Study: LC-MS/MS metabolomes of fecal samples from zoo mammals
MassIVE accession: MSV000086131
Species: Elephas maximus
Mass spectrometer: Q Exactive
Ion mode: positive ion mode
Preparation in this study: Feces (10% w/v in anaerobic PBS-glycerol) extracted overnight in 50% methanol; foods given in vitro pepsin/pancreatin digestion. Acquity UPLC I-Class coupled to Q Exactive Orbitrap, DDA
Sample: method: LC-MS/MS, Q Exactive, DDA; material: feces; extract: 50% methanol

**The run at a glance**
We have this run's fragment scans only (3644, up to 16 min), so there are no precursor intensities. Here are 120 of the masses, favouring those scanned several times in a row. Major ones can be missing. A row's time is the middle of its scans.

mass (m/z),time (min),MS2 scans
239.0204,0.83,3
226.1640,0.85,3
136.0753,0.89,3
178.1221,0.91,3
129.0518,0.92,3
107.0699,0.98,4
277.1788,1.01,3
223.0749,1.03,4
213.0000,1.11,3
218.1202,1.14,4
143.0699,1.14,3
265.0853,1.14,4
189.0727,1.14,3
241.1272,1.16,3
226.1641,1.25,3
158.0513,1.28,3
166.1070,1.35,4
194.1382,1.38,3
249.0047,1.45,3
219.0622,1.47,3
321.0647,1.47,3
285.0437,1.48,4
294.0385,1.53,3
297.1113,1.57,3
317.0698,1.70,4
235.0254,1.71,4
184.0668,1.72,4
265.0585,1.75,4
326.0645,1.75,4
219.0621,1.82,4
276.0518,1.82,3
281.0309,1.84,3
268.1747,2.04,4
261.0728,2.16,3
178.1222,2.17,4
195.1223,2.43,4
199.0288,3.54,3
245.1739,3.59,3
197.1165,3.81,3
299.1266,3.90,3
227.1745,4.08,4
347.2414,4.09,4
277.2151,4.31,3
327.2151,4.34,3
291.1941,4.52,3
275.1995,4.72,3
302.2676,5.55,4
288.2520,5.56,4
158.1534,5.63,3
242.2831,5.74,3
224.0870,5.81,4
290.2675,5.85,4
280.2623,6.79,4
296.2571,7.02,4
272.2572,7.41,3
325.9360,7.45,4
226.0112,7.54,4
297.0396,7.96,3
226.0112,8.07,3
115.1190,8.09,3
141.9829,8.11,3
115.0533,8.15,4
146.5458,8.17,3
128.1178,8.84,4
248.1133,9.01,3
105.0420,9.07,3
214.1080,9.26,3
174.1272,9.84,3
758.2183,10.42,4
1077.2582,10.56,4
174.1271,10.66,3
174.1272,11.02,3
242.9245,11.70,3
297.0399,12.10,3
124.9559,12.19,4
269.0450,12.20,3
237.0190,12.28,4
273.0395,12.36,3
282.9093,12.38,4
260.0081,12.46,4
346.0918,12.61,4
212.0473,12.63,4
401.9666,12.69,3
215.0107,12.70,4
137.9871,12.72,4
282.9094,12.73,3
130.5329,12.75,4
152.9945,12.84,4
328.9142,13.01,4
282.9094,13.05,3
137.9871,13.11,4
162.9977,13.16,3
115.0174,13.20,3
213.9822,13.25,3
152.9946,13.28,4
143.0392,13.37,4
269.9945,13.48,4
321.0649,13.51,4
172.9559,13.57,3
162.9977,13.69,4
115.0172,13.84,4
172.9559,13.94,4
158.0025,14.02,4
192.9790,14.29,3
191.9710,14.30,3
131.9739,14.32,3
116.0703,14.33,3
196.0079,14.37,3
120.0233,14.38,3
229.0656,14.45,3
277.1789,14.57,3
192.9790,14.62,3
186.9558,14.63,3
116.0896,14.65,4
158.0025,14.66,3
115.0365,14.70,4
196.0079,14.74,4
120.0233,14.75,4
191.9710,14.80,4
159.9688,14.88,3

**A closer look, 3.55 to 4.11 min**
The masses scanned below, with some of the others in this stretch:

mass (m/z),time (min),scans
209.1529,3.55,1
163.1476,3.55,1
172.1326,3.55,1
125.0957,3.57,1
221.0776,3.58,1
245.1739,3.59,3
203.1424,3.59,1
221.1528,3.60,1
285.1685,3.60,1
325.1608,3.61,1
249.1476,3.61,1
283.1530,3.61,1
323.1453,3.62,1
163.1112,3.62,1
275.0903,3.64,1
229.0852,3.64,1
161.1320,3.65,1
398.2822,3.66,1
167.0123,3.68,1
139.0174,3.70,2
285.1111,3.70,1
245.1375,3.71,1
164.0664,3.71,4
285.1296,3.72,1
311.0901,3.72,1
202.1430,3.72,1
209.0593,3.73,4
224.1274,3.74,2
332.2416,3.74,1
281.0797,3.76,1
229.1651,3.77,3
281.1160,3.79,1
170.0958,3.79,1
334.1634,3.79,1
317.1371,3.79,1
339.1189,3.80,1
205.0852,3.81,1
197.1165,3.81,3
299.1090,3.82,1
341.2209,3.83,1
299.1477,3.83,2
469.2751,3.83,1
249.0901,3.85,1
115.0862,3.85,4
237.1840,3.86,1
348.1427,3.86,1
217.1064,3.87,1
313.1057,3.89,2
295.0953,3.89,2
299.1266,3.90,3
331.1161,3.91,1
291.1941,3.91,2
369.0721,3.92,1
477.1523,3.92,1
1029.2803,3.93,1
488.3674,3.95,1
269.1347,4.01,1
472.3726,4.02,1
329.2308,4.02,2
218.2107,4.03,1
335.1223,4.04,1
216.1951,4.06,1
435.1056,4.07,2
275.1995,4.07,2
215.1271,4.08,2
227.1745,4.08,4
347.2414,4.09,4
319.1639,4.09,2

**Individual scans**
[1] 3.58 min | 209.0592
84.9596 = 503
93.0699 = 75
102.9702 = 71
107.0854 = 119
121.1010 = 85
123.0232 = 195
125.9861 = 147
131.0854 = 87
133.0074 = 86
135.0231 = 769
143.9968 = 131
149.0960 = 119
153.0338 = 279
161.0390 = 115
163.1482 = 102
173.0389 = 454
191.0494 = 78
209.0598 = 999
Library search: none. Formula: undetermined. Losses from the precursor: H2O to 191.0494, 2 H2O to 173.0389. Small ions: 131.0854 C10H11+.

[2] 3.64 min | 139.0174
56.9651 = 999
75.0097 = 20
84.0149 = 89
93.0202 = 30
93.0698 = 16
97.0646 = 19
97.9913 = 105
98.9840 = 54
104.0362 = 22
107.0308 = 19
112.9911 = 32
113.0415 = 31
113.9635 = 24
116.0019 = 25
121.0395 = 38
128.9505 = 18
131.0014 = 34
Reads as calcium adduct ion (CaC4H7N2O+). (p = 0.92)

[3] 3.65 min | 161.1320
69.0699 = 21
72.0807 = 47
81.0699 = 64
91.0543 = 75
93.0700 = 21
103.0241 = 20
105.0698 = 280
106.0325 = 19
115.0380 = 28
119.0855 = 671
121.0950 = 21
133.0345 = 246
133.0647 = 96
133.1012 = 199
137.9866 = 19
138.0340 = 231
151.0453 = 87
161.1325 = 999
The ion is C12H17+. This scan alone may not settle the call. (p = 0.94).
Annotated peaks: 81.0699: C6H9+ (loss of C6H8); 91.0543: C7H7+ (loss of C5H10); 105.0698: C8H9+ (loss of C4H8); 119.0855: C9H11+ (loss of C3H6); 133.1012: C10H13+ (loss of C2H4); 161.1325: precursor

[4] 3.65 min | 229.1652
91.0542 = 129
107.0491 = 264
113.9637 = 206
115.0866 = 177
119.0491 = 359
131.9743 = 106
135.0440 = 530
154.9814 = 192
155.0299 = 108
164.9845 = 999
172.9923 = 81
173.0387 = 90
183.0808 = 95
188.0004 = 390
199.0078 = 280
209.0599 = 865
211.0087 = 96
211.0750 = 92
Ion formula probably C10H21N4O2+. The call may need more than this one scan. Some main peaks are unassigned, so the spectrum may be mixed.

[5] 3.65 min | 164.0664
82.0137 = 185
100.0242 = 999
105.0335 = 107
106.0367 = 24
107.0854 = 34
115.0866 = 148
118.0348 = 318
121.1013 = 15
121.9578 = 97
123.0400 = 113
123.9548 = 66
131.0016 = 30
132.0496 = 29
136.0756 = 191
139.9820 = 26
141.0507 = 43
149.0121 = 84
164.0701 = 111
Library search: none. Formula: undetermined.

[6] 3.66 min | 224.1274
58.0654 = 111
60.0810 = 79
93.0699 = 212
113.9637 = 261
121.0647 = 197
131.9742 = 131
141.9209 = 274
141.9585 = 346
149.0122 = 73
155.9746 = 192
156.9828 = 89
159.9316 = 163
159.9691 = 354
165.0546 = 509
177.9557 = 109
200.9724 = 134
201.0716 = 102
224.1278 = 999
The ion is C12H18NO3+. This scan alone may not settle the call. Some main peaks are unassigned, so the spectrum may be mixed.

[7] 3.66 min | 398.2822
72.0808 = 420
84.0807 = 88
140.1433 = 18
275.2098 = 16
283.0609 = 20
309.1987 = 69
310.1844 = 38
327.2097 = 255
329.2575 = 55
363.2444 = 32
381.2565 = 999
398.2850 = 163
Ion formula probably C21H40N3O2S+. (p = 0.84).
Annotated peaks: 72.0808: C4H10N+; 84.0807: C5H10N+; 309.1987: C17H29N2OS+ (loss of C4H11NO); 327.2097: C17H31N2O2S+ (loss of C4H9N); 381.2565: C21H37N2O2S+ (loss of NH3); 398.2850: precursor

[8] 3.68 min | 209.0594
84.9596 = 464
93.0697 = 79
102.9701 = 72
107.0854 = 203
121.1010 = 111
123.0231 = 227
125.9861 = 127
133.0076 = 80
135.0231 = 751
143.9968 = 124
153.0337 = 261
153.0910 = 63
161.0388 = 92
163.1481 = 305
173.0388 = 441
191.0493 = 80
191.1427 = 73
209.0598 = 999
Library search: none. Formula: undetermined. Losses from the precursor: H2O to 191.0493, 2 H2O to 173.0388.

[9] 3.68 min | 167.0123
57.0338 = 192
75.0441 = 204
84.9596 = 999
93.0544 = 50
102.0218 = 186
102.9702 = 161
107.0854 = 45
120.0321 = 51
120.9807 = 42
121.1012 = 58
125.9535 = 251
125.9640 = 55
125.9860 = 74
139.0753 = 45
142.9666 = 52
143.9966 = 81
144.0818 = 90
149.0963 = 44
Likely inorganic or metal-containing ion. This scan alone may not settle the call. (p = 0.78)

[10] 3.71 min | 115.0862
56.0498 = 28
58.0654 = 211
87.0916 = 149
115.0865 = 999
Tentatively 1,3-Dimethyl-2-imidazolidinone, CN1CCN(C)C1=O (C5H10N2O, [M+H]+). (p = 0.68).
Structure candidates for C5H10N2O [M+H]+, most likely first: 68% 1,3-Dimethyl-2-imidazolidinone, CN1CCN(C)C1=O; 7% 1-methylpiperazin-2-one, CN1CCNCC1=O; 25% none of these
Annotated peaks: 56.0498: C3H6N+ (loss of C2H5NO); 58.0654: C3H8N+ (loss of C2H3NO); 87.0916: C4H11N2+ (loss of CO); 115.0865: precursor

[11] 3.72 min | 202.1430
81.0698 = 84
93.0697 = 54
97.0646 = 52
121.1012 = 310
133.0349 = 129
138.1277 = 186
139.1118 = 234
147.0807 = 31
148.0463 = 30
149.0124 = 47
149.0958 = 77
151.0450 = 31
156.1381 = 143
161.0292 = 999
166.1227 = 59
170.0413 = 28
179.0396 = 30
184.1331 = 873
C10H20NO3+; most likely C10H19NO3 as [M+H]+. No structure assigned. (p = 0.98). Class: Fatty Acyls.
Structure candidates for C10H19NO3 [M+H]+, most likely first: 44% 10-amino-10-oxodecanoic acid, NC(=O)CCCCCCCCC(=O)O; 56% none of these
Annotated peaks: 81.0698: C6H9+; 93.0697: C7H9+; 97.0646: C6H9O+; 121.1012: C9H13+; 138.1277: C9H16N+ (loss of CH2O2 + H2O); 139.1118: C9H15O+ (loss of CH5NO2); 149.0958: C10H13O+ (loss of 2 H2O + NH3); 156.1381: C9H18NO+ (loss of CH2O2); 166.1227: C10H16NO+ (loss of 2 H2O); 184.1331: C10H18NO2+ (loss of H2O)

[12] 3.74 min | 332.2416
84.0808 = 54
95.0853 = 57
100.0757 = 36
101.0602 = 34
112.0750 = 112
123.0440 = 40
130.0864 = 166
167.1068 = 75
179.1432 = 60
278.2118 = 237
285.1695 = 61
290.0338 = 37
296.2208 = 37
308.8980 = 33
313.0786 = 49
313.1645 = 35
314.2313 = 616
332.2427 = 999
C17H34NO5+; most likely C17H33NO5 as [M+H]+. No structure assigned.

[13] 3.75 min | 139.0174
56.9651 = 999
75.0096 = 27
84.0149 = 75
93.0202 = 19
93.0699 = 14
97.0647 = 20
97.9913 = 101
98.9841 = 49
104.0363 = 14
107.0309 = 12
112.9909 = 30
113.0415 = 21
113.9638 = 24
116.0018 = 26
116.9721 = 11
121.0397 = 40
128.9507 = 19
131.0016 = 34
Reads as calcium adduct ion (CaC4H7N2O+). (p = 0.92)

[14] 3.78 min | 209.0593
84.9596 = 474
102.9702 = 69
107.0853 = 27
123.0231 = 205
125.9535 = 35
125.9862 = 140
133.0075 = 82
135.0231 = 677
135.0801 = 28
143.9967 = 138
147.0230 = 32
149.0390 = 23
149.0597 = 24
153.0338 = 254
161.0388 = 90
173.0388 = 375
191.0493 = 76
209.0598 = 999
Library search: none. Formula: undetermined. Losses from the precursor: H2O to 191.0493, 2 H2O to 173.0388.

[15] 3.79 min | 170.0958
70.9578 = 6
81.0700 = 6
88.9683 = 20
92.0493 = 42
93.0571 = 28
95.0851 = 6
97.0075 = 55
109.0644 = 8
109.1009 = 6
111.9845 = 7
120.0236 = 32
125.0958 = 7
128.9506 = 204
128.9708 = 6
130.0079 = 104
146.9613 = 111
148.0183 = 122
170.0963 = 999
Ion formula probably C12H12N+.

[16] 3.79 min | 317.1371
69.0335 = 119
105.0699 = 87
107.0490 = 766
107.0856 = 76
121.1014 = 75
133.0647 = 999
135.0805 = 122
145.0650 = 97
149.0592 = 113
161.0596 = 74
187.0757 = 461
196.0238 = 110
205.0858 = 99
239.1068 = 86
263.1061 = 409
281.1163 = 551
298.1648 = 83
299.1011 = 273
Ion formula probably C18H21O5+. (p = 0.76).
Annotated peaks: 69.0335: C4H5O+; 105.0699: C8H9+; 107.0490: C7H7O+; 107.0856: C8H11+; 121.1014: C9H13+; 133.0647: C9H9O+; 135.0805: C9H11O+; 145.0650: C10H9O+; 149.0592: C9H9O2+; 161.0596: C10H9O2+; 187.0757: C12H11O2+; 205.0858: C12H13O3+; 239.1068: C16H15O2+ (loss of C2H6O3); 263.1061: C18H15O2+ (loss of 3 H2O); 281.1163: C18H17O3+ (loss of 2 H2O)

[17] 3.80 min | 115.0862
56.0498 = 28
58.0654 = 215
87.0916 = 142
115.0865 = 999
Tentatively 1,3-Dimethyl-2-imidazolidinone, CN1CCN(C)C1=O (C5H10N2O, [M+H]+). (p = 0.68).
Structure candidates for C5H10N2O [M+H]+, most likely first: 68% 1,3-Dimethyl-2-imidazolidinone, CN1CCN(C)C1=O; 7% 1-methylpiperazin-2-one, CN1CCNCC1=O; 25% none of these
Annotated peaks: 56.0498: C3H6N+ (loss of C2H5NO); 58.0654: C3H8N+ (loss of C2H3NO); 87.0916: C4H11N2+ (loss of CO); 115.0865: precursor

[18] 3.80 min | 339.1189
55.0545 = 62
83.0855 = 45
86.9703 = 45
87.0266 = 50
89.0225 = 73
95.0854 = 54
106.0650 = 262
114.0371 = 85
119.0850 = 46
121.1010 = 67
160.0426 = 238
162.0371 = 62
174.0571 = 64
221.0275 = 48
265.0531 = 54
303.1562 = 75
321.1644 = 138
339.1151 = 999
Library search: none. Formula: undetermined. Small ions: 121.1010 C9H13+, 119.0850 C9H11+, 106.0650 C7H8N+, 95.0854 C7H11+, 83.0855 C6H11+, 55.0545 C4H7+.

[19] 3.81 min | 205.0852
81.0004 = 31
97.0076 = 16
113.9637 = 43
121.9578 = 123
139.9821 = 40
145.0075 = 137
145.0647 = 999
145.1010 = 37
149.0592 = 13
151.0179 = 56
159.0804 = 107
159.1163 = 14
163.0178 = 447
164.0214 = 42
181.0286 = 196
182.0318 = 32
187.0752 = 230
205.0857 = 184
C12H13O3+; most likely C12H12O3 as [M+H]+. No structure assigned. (p = 0.80).
Annotated peaks: 145.0647: C10H9O+ (loss of C2H4O2); 159.0804: C11H11O+ (loss of CH2O2); 187.0752: C12H11O2+ (loss of H2O); 205.0857: precursor

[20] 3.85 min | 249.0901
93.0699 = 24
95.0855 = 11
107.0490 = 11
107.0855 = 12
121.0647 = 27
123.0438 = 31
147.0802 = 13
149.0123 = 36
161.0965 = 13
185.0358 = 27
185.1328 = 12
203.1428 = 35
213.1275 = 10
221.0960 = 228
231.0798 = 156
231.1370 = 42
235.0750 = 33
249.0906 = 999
The ion is C17H13O2+. (p = 1.00).
Annotated peaks: 107.0490: C7H7O+; 123.0438: C7H7O2+; 221.0960: C16H13O+ (loss of CO); 231.0798: C17H11O+ (loss of H2O); 235.0750: C16H11O2+ (loss of CH2); 249.0906: precursor

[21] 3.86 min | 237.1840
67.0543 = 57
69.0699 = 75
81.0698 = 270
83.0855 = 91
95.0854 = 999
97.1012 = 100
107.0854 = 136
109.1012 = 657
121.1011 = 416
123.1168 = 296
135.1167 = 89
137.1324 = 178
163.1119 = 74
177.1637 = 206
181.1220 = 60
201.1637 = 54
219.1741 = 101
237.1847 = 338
C15H25O2+; most likely C15H24O2 as [M+H]+. No structure assigned. (p = 0.87).
Annotated peaks: 67.0543: C5H7+; 69.0699: C5H9+; 81.0698: C6H9+; 83.0855: C6H11+; 95.0854: C7H11+; 97.1012: C7H13+; 107.0854: C8H11+; 109.1012: C8H13+; 121.1011: C9H13+; 123.1168: C9H15+; 135.1167: C10H15+; 137.1324: C10H17+; 163.1119: C11H15O+ (loss of C4H10O); 177.1637: C13H21+ (loss of C2H4O2); 181.1220: C11H17O2+ (loss of C4H8); 201.1637: C15H21+ (loss of 2 H2O); 219.1741: C15H23O+ (loss of H2O); 237.1847: precursor

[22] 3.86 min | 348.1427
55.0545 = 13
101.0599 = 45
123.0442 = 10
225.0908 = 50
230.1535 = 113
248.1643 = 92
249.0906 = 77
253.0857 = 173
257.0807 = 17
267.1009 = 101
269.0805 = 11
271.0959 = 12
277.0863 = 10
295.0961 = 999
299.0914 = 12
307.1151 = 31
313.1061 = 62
The ion is C18H22NO6+. (p = 0.99).
Annotated peaks: 101.0599: C5H9O2+; 225.0908: C15H13O2+; 230.1535: C15H20NO+; 248.1643: C15H22NO2+ (loss of C3O4); 249.0906: C17H13O2+; 253.0857: C16H13O3+; 267.1009: C17H15O3+; 295.0961: C18H15O4+ (loss of 2 H2O + NH3); 313.1061: C18H17O5+ (loss of H2O + NH3)

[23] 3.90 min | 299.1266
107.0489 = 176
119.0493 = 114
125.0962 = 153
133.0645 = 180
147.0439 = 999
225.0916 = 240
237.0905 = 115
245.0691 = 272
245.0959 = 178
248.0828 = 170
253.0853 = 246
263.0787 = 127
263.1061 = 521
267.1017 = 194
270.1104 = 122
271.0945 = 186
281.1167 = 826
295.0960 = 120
C18H19O4+; most likely C18H18O4 as [M+H]+. No structure assigned. (p = 0.77).
Structure candidates for C18H18O4 [M+H]+, most likely first: 10% Enterolactone, O=C1OCC(Cc2cccc(O)c2)C1Cc1cccc(O)c1; 90% none of these
Annotated peaks: 107.0489: C7H7O+; 119.0493: C8H7O+; 125.0962: C8H13O+; 133.0645: C9H9O+; 147.0439: C9H7O2+; 225.0916: C15H13O2+ (loss of C3H6O2); 237.0905: C16H13O2+ (loss of C2H6O2); 245.0959: C18H13O+ (loss of 3 H2O); 248.0828: C17H12O2+•; 253.0853: C16H13O3+ (loss of C2H6O); 263.1061: C18H15O2+ (loss of 2 H2O); 267.1017: C17H15O3+ (loss of CH4O); 281.1167: C18H17O3+ (loss of H2O)

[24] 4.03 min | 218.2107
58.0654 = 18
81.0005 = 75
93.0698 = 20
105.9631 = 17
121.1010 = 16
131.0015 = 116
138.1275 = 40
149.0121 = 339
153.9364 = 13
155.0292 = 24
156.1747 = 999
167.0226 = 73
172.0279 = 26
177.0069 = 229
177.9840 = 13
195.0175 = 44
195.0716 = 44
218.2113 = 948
C12H28NO2+; most likely C12H27NO2 as [M+H]+. No structure assigned. (p = 0.98). Class: Organonitrogen compounds.
Structure candidates for C12H27NO2 [M+H]+, most likely first: 29% 2-[2-(octylamino)ethoxy]ethanol, CCCCCCCCNCCOCCO; 71% none of these
Annotated peaks: 156.1747: C10H22N+ (loss of C2H6O2); 218.2113: precursor

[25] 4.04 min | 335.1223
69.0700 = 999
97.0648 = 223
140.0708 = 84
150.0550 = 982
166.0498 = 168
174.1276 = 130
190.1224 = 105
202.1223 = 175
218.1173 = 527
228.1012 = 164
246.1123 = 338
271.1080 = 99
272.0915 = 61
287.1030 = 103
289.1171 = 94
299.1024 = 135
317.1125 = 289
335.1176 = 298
The ion is C16H19N2O6+. (p = 0.95).
Annotated peaks: 69.0700: C5H9+; 97.0648: C6H9O+; 140.0708: C7H10NO2+; 150.0550: C8H8NO2+; 166.0498: C8H8NO3+; 174.1276: C12H16N+; 190.1224: C12H16NO+; 202.1223: C13H16NO+; 218.1173: C13H16NO2+; 228.1012: C14H14NO2+; 246.1123: C14H16NO3+ (loss of C2H3NO3); 271.1080: C15H15N2O3+ (loss of CH2O2 + H2O); 272.0915: C15H14NO4+ (loss of CH5NO2); 287.1030: C15H15N2O4+ (loss of CH4O2); 299.1024: C16H15N2O4+ (loss of 2 H2O); 317.1125: C16H17N2O5+ (loss of H2O)

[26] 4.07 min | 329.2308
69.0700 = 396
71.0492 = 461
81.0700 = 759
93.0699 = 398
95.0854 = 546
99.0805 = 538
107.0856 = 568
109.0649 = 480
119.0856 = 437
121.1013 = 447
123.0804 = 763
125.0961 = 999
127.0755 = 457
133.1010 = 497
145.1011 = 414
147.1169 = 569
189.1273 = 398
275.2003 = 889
The ion is C18H33O5+. (p = 0.99).
Annotated peaks: 69.0700: C5H9+; 71.0492: C4H7O+; 81.0700: C6H9+; 93.0699: C7H9+; 95.0854: C7H11+; 99.0805: C6H11O+; 107.0856: C8H11+; 109.0649: C7H9O+; 119.0856: C9H11+; 121.1013: C9H13+; 123.0804: C8H11O+; 125.0961: C8H13O+; 127.0755: C7H11O2+; 133.1010: C10H13+; 145.1011: C11H13+; 147.1169: C11H15+; 275.2003: C18H27O2+ (loss of 3 H2O)

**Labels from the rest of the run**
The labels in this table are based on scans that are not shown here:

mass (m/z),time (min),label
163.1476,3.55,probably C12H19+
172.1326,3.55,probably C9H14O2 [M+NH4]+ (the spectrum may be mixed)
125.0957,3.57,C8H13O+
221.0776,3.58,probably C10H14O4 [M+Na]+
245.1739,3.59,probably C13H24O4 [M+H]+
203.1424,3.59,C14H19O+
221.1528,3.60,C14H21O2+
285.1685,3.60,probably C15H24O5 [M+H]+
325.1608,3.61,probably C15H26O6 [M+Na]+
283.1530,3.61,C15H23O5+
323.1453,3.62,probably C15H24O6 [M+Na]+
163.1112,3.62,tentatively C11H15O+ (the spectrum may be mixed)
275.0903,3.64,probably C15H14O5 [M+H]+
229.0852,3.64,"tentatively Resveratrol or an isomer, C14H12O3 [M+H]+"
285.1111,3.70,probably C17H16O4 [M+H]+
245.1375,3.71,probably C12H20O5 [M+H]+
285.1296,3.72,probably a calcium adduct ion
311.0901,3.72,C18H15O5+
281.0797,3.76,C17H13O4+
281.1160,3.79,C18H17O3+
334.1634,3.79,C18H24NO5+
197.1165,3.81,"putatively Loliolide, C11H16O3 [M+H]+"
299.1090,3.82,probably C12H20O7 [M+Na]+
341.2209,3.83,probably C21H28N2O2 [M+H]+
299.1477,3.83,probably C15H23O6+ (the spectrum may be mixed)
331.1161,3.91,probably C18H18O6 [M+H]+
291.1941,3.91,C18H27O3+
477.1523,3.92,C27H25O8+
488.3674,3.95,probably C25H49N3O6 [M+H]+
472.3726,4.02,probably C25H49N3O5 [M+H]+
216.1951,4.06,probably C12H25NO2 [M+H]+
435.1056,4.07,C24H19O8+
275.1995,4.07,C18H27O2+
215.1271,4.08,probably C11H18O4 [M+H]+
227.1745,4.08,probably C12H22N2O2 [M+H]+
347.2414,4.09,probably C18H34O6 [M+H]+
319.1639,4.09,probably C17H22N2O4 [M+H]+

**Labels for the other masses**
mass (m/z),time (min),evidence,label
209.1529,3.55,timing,probably [M+H-2H2O]+ of the molecule that gives 245.1739 (C13H24O4)
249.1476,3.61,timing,probably [M+H-2H2O]+ of the molecule that gives 285.1685 (C15H24O5)
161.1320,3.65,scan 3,probably C12H17+
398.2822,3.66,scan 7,tentatively C21H40N3O2S+
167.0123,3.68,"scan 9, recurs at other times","probably an inorganic or metal-containing ion (perhaps background, or a peak's tail)"
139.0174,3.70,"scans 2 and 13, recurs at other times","probably a calcium adduct ion (perhaps background, or a peak's tail)"
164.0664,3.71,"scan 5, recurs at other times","unknown (perhaps background, or a peak's tail)"
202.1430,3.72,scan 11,probably C10H19NO3 [M+H]+
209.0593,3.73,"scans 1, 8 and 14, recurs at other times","unknown (perhaps background, or a peak's tail)"
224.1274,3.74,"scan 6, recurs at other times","probably C12H18NO3+ (the spectrum may be mixed) (perhaps background, or a peak's tail)"
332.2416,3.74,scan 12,probably C17H33NO5 [M+H]+
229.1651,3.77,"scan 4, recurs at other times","tentatively C10H21N4O2+ (the spectrum may be mixed) (perhaps background, or a peak's tail)"
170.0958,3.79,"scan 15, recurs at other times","tentatively C12H12N+ (perhaps background, or a peak's tail)"
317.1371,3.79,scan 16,tentatively C18H21O5+
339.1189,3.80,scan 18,unknown
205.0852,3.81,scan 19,probably C12H12O3 [M+H]+
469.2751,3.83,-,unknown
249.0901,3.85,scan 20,C17H13O2+
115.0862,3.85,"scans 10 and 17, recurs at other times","tentatively 1,3-Dimethyl-2-imidazolidinone, C5H10N2O [M+H]+ (perhaps background, or a peak's tail)"
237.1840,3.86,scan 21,probably C15H24O2 [M+H]+
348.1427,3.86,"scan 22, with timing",probably [M+NH4]+ of the molecule that gives 331.1161 (C18H18O6)
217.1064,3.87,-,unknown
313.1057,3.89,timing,probably [M+H-H2O]+ of the molecule that gives 331.1161 (C18H18O6)
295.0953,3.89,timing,probably [M+H-2H2O]+ of the molecule that gives 331.1161 (C18H18O6)
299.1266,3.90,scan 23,probably C18H18O4 [M+H]+
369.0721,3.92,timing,probably [M+K]+ of the molecule that gives 331.1161 (C18H18O6)
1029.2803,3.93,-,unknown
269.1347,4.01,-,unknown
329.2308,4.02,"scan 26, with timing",probably [M+H-H2O]+ of the molecule that gives 347.2414 (C18H34O6)
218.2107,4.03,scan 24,probably C12H27NO2 [M+H]+
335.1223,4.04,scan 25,C16H19N2O6+

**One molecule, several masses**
- At 3.59 min, 2 masses probably come from one molecule, C13H24O4: 245.1739 [M+H]+ and 209.1529 [M+H-2H2O]+.
- At 3.60 min, 2 masses probably come from one molecule, C15H24O5: 285.1685 [M+H]+ and 249.1476 [M+H-2H2O]+.
- At 3.91 min, 5 masses probably come from one molecule, C18H18O6: 331.1161 [M+H]+, 348.1427 [M+NH4]+, 369.0721 [M+K]+, 313.1057 [M+H-H2O]+ and 295.0953 [M+H-2H2O]+.
- At 4.09 min, 2 masses probably come from one molecule, C18H34O6: 347.2414 [M+H]+ and 329.2308 [M+H-H2O]+.